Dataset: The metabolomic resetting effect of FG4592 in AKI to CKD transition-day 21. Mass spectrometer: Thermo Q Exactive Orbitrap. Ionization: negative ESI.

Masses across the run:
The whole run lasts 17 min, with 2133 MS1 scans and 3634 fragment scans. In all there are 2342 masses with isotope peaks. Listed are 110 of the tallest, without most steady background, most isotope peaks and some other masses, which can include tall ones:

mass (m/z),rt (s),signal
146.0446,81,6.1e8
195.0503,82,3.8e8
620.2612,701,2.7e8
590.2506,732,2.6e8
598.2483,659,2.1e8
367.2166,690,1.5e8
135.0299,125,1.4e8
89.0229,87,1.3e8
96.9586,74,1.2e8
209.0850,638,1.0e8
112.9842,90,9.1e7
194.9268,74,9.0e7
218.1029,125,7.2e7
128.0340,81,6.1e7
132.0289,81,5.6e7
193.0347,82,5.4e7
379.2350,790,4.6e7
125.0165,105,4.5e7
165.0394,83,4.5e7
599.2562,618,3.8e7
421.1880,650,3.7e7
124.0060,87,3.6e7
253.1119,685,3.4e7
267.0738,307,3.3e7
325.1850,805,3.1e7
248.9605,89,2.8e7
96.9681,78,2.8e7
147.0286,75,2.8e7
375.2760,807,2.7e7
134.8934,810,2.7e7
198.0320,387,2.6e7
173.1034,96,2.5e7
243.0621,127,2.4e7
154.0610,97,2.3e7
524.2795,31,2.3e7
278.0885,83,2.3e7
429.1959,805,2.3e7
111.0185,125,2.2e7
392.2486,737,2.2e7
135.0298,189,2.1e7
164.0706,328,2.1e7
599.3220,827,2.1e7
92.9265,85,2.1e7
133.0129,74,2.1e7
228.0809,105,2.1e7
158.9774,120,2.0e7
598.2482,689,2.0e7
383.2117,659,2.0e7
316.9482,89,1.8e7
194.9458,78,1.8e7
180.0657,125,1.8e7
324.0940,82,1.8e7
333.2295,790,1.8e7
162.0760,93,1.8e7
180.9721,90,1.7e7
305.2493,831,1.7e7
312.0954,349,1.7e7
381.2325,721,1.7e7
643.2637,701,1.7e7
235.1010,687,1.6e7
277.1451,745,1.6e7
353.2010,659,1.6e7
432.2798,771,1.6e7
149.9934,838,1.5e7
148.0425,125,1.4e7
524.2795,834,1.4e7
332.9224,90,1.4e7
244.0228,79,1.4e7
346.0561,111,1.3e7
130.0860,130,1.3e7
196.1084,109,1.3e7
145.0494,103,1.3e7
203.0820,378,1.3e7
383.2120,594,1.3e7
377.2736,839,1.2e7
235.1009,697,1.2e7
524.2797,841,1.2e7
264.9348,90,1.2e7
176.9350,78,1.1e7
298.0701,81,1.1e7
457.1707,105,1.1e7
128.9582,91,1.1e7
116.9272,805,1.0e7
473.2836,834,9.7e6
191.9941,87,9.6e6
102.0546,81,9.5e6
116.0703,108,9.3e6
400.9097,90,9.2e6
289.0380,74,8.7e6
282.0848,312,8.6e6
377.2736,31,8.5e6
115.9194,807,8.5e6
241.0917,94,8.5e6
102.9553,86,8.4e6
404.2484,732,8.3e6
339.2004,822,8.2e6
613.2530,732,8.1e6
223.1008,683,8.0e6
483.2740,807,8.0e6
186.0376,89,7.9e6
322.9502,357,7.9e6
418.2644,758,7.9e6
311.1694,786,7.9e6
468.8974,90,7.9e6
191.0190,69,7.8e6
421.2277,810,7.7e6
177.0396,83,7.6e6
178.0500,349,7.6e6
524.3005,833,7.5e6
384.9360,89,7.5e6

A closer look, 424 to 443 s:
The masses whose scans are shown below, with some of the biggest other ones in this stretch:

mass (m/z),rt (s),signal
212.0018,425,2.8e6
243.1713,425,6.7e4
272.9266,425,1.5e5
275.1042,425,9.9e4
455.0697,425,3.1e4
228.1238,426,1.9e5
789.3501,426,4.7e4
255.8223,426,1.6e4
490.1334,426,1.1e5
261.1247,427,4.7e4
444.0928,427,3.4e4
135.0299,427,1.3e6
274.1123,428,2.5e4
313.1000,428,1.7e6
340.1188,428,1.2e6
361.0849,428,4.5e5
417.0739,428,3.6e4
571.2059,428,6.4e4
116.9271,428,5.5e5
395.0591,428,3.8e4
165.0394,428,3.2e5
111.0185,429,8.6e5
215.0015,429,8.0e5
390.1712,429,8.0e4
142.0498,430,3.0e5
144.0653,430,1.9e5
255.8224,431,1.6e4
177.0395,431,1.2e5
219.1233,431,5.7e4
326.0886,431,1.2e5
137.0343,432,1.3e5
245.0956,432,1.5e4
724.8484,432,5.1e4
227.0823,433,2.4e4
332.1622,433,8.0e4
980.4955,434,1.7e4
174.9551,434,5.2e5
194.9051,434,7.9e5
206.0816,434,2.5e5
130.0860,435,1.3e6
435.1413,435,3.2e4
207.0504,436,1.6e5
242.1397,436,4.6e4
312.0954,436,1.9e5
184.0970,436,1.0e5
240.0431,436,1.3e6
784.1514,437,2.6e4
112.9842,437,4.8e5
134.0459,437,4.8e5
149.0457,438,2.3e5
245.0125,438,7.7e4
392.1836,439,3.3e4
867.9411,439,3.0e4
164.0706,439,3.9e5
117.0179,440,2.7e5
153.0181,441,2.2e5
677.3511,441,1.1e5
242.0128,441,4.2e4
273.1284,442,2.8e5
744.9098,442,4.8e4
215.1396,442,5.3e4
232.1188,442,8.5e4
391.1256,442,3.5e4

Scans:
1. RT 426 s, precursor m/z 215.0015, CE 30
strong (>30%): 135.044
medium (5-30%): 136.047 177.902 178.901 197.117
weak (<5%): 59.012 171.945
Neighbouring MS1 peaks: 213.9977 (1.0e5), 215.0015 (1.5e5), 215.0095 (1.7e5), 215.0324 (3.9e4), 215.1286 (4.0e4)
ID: Losses from the precursor: SO3 to 135.044. Formula candidates: C8H7O5S- 0.83. If right, neutral C8H8O5S, [M-H]-. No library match. The spectrum may be mixed.

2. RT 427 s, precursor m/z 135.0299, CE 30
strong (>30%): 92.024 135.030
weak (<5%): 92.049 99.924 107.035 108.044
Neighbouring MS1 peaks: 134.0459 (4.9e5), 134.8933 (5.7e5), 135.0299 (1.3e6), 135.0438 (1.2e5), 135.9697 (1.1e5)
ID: Losses from the precursor: HNCO to 92.024. The ion is C5H3N4O-. A better scan would help confirm this.

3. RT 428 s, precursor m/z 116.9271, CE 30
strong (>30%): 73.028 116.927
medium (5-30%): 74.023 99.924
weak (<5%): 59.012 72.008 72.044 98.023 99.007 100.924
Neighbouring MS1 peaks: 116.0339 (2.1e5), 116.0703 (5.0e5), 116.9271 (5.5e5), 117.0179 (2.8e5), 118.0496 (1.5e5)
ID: No formula scored well. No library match.

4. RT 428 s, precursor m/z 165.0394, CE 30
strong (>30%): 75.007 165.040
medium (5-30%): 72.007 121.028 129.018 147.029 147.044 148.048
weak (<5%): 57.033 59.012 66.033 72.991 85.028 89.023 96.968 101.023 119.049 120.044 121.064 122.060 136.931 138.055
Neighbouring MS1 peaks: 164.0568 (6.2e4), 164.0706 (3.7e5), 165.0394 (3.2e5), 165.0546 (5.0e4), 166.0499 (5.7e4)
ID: Losses from the precursor: H2O to 147.029, 2 H2O to 129.018. Peaks explained: 147.029 C5H7O5-, 129.018 C5H5O4-, 89.023 C3H5O3-, 75.007 C2H3O3-. The ion is C5H9O6-.

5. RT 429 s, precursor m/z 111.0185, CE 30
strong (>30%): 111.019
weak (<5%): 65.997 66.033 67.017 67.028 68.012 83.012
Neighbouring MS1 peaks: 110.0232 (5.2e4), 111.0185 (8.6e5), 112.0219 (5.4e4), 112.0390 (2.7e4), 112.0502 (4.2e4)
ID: Losses from the precursor: HNCO to 68.012, CO2 to 67.028, CH3NO to 65.997. Peaks explained: 68.012 C3H2NO-, 67.028 C3H3N2-, 65.997 C3NO-. Likely formula C4H4N2O2 ([M-H]-, ion C4H3N2O2-).

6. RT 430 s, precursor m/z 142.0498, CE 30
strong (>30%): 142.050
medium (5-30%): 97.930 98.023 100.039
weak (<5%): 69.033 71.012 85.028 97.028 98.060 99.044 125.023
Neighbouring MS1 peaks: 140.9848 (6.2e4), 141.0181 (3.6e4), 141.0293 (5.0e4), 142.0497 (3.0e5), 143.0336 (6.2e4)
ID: Losses from the precursor: C2H2O to 100.039, HNCO to 99.044, CH3NO to 97.028. Likely formula C6H9NO3 ([M-H]-, ion C6H8NO3-).

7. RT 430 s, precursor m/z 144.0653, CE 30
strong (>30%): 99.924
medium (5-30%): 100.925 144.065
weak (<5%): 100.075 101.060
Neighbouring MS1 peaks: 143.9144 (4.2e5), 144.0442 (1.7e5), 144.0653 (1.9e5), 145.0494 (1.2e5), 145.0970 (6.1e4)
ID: The ion is C6H10NO3-. Some main peaks are unassigned, so the spectrum may be mixed. The spectrum may be mixed.

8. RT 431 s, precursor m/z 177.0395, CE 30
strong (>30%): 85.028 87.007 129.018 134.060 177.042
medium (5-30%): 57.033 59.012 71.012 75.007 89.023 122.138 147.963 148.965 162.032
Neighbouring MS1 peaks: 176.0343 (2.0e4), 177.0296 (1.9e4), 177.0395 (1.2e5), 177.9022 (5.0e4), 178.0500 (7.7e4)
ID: The ion is C6H9O6-.

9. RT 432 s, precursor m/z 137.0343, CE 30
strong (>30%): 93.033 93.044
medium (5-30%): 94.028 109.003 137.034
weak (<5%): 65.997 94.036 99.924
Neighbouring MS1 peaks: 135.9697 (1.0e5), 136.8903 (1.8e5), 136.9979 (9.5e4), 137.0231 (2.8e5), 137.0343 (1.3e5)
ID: Losses from the precursor: CO2 to 93.044. Peaks explained: 109.003 C4HN2O2-, 93.044 C5H5N2-. Tentative composition C6H5N2O2-. The spectrum may be mixed.

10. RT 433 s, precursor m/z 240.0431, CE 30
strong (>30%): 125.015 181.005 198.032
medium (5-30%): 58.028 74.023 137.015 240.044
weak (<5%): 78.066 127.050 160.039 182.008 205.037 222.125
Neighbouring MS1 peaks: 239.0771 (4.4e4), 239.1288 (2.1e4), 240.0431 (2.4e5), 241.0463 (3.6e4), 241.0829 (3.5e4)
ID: Likely formula C11H12ClNO3 ([M-H]-, ion C11H11ClNO3-). Likely class: Carboxylic acids and derivatives.
Possible structures for C11H12ClNO3 [M-H]- (probability):
N-acetyl-4-chlorophenylalanine, CC(=O)NC(Cc1ccc(Cl)cc1)C(=O)O 0.17
2-acetamido-3-(2-chlorophenyl)propanoic acid, CC(=O)NC(Cc1ccccc1Cl)C(=O)O 0.14
2-acetamido-3-(3-chlorophenyl)propanoic acid, CC(=O)NC(Cc1cccc(Cl)c1)C(=O)O 0.04
none of these 0.65

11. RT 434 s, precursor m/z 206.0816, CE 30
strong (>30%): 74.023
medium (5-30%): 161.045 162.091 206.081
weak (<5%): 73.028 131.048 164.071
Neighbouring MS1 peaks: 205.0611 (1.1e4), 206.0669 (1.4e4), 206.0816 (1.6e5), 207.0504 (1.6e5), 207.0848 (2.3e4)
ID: Losses from the precursor: CO2 to 162.091. Tentatively Phenylpropionylglycine, O=C(O)CNC(=O)CCc1ccccc1 (C11H13NO3, [M-H]-). Likely class: Carboxylic acids and derivatives.
Possible structures for C11H13NO3 [M-H]- (probability):
Phenylpropionylglycine, O=C(O)CNC(=O)CCc1ccccc1 0.57
none of these 0.43

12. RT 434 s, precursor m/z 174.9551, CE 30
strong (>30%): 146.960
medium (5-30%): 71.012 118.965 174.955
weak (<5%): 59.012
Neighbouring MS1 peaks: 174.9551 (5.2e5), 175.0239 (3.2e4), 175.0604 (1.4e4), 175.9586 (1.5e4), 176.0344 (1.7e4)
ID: Likely inorganic or metal-containing ion.

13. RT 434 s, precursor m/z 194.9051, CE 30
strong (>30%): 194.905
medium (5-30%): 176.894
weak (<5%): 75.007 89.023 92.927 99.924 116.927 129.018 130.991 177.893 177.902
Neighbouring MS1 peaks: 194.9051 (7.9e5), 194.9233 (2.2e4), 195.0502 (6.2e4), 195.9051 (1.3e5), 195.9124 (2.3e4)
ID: Likely inorganic or metal-containing ion.

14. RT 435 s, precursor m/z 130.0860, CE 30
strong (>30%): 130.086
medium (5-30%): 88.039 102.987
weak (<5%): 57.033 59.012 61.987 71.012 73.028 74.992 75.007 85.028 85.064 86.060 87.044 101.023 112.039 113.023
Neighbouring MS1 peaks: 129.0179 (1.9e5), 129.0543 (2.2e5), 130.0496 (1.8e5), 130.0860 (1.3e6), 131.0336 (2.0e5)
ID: Losses from the precursor: C3H6 to 88.039, CH3NO to 85.064, C2H7N to 85.028, C3H9N to 71.012. Tentative composition C6H12NO2-.

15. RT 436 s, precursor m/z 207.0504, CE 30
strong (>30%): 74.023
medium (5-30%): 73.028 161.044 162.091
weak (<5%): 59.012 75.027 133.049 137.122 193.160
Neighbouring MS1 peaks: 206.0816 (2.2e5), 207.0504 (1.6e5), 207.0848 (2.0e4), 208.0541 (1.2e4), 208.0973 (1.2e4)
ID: Losses from the precursor: CH2O2 to 161.044. The ion is C7H11O7-. A better scan would help confirm this. Some main peaks are unassigned, so the spectrum may be mixed.

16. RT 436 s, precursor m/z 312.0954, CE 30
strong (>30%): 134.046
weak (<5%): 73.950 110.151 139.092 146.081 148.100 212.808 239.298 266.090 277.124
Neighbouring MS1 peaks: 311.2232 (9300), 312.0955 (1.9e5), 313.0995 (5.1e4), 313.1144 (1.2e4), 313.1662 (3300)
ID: Tentatively Adenosine, Nc1ncnc2c1ncn2C1OC(CO)C(O)C1O or a related isomer (C10H13N5O4, [M+HCOO]-). A better scan would help confirm this.
Possible structures (probability):
Adenosine, Nc1ncnc2c1ncn2C1OC(CO)C(O)C1O as [M+HCOO]- 0.30
2-(6-aminopurin-7-yl)-5-(hydroxymethyl)oxolane-3,4-diol, Nc1ncnc2ncn(C3OC(CO)C(O)C3O)c12 as [M+HCOO]- 0.04
4-(6-aminopurin-9-yl)-2-(hydroxymethyl)oxolane-3,4-diol, Nc1ncnc2c1ncn2C1(O)COC(CO)C1O as [M+HCOO]- 0.03
2-(hydroxymethyl)-5-(2-imino-1H-purin-9-yl)oxolane-3,4-diol, N=c1nc2c(c[nH]1)ncn2C1OC(CO)C(O)C1O as [M+HCOO]- 0.03
2-(6-aminopurin-9-yl)oxy-6-(hydroxymethyl)oxane-3,4,5-triol, Nc1ncnc2c1ncn2OC1OC(CO)C(O)C(O)C1O as [M-H]- 0.03
none of these 0.57

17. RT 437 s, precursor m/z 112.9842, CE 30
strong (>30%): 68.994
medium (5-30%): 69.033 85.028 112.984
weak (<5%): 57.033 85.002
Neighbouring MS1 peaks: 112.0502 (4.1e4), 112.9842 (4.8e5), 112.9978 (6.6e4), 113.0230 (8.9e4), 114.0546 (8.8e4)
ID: Losses from the precursor: CO2 to 68.994. Likely Trifluoroacetic acid, O=C(O)C(F)(F)F (C2HF3O2, [M-H]-). Likely class: Carboxylic acids and derivatives.
Possible structures for C2HF3O2 [M-H]- (probability):
Trifluoroacetic acid, O=C(O)C(F)(F)F 0.81
none of these 0.19

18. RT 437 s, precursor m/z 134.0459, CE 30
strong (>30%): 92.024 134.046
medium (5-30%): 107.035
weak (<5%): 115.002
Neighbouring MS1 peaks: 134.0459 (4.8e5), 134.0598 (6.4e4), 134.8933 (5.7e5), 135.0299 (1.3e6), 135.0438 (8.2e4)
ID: Losses from the precursor: HCN to 107.035. No formula scored well. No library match.

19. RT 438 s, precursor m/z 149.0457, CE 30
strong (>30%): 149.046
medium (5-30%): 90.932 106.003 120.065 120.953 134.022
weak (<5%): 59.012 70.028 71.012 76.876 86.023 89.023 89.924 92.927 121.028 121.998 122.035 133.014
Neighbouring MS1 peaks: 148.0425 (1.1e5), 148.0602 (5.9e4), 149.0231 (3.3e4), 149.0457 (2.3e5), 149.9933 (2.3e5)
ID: Tentative composition C6H5N4O-.

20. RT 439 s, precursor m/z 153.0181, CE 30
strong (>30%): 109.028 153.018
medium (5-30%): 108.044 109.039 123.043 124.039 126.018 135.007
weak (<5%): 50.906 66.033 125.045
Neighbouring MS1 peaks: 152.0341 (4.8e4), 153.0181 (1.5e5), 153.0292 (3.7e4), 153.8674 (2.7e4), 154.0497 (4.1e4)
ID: Losses from the precursor: H2O to 135.007, CO2 to 109.028. Likely formula C7H6O4 ([M-H]-, ion C7H5O4-). Likely class: Benzene and substituted derivatives.
Possible structures for C7H6O4 [M-H]- (probability):
2-hydroxy-4-oxocyclohexa-1,5-diene-1-carboxylic acid, O=C1C=CC(C(=O)O)=C(O)C1 0.16
2,3-Dihydroxybenzoic acid, O=C(O)c1cccc(O)c1O 0.04
2,6-Dihydroxybenzoic acid, O=C(O)c1c(O)cccc1O 0.04
none of these 0.76

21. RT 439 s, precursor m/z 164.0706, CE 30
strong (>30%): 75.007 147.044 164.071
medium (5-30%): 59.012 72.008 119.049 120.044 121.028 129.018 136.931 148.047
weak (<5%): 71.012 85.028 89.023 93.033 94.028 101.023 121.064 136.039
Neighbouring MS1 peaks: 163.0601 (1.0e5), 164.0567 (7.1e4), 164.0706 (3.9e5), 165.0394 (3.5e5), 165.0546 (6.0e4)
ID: Losses from the precursor: NH3 to 147.044. Assigned ions: 147.044 C9H7O2-, 121.028 C7H5O2-, 120.044 C7H6NO-, 119.049 C8H7O-, 72.008 C2H2NO2-, 59.012 C2H3O2-. Tentatively Phenylalanine, NC(Cc1ccccc1)C(=O)O (C9H11NO2, [M-H]-). Likely class: Carboxylic acids and derivatives.
Possible structures for C9H11NO2 [M-H]- (probability):
Phenylalanine, NC(Cc1ccccc1)C(=O)O 0.53
none of these 0.47

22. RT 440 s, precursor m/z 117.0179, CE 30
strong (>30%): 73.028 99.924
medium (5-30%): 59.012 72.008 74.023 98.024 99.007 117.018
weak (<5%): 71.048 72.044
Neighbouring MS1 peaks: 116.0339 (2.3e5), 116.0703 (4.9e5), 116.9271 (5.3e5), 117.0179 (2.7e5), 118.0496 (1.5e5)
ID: Losses from the precursor: CO2 to 73.028. Small ions: 73.028 C3H5O2-, 72.008 C2H2NO2-, 59.012 C2H3O2-. No formula scored well. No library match. The spectrum may be mixed.

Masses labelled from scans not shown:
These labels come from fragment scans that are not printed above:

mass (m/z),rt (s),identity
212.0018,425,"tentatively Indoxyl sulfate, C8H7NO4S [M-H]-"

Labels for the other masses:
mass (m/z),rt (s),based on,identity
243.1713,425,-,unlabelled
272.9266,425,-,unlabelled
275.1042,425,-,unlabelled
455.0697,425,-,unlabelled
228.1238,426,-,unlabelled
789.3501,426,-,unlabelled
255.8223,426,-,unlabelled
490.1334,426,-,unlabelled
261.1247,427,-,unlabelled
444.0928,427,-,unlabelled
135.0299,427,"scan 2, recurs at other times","probably C5H3N4O- (perhaps background, or a peak's tail)"
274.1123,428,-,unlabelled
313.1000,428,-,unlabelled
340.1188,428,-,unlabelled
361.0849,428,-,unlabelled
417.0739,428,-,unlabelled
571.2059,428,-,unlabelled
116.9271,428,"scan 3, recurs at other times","unlabelled (perhaps background, or a peak's tail)"
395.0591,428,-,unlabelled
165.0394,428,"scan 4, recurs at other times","probably C5H9O6- (perhaps background, or a peak's tail)"
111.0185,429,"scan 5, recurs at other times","probably C4H4N2O2 [M-H]- (perhaps background, or a peak's tail)"
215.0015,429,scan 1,unlabelled
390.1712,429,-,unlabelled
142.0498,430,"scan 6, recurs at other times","probably C6H9NO3 [M-H]- (perhaps background, or a peak's tail)"
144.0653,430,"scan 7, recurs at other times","probably C6H10NO3- (the spectrum may be mixed) (perhaps background, or a peak's tail)"
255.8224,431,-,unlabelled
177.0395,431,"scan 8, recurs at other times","C6H9O6- (perhaps background, or a peak's tail)"
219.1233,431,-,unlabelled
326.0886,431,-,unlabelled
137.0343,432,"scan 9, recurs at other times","tentatively C6H5N2O2- (the spectrum may be mixed) (perhaps background, or a peak's tail)"
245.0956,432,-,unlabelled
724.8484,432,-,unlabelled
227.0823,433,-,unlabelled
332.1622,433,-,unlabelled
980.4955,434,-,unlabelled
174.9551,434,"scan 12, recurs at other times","probably an inorganic or metal-containing ion (perhaps background, or a peak's tail)"
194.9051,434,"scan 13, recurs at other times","probably an inorganic or metal-containing ion (perhaps background, or a peak's tail)"
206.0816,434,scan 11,"tentatively Phenylpropionylglycine, C11H13NO3 [M-H]-"
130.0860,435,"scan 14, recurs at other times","tentatively C6H12NO2- (perhaps background, or a peak's tail)"
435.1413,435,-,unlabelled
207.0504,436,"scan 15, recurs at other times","probably C7H11O7- (the spectrum may be mixed) (perhaps background, or a peak's tail)"
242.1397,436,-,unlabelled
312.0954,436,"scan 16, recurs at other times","tentatively Adenosine or an isomer, C10H13N5O4 [M+HCOO]- (perhaps background, or a peak's tail)"
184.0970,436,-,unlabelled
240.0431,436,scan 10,probably C11H12ClNO3 [M-H]-
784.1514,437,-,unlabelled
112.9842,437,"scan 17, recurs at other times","likely Trifluoroacetic acid, C2HF3O2 [M-H]-, usually a lab contaminant (perhaps background, or a peak's tail)"
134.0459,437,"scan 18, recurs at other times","unlabelled (perhaps background, or a peak's tail)"
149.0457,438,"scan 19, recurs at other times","tentatively C6H5N4O- (perhaps background, or a peak's tail)"
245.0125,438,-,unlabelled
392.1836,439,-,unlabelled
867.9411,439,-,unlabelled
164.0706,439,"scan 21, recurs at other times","tentatively Phenylalanine, C9H11NO2 [M-H]- (perhaps background, or a peak's tail)"
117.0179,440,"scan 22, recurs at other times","unlabelled (perhaps background, or a peak's tail)"
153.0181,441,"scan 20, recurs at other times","probably C7H6O4 [M-H]- (perhaps background, or a peak's tail)"
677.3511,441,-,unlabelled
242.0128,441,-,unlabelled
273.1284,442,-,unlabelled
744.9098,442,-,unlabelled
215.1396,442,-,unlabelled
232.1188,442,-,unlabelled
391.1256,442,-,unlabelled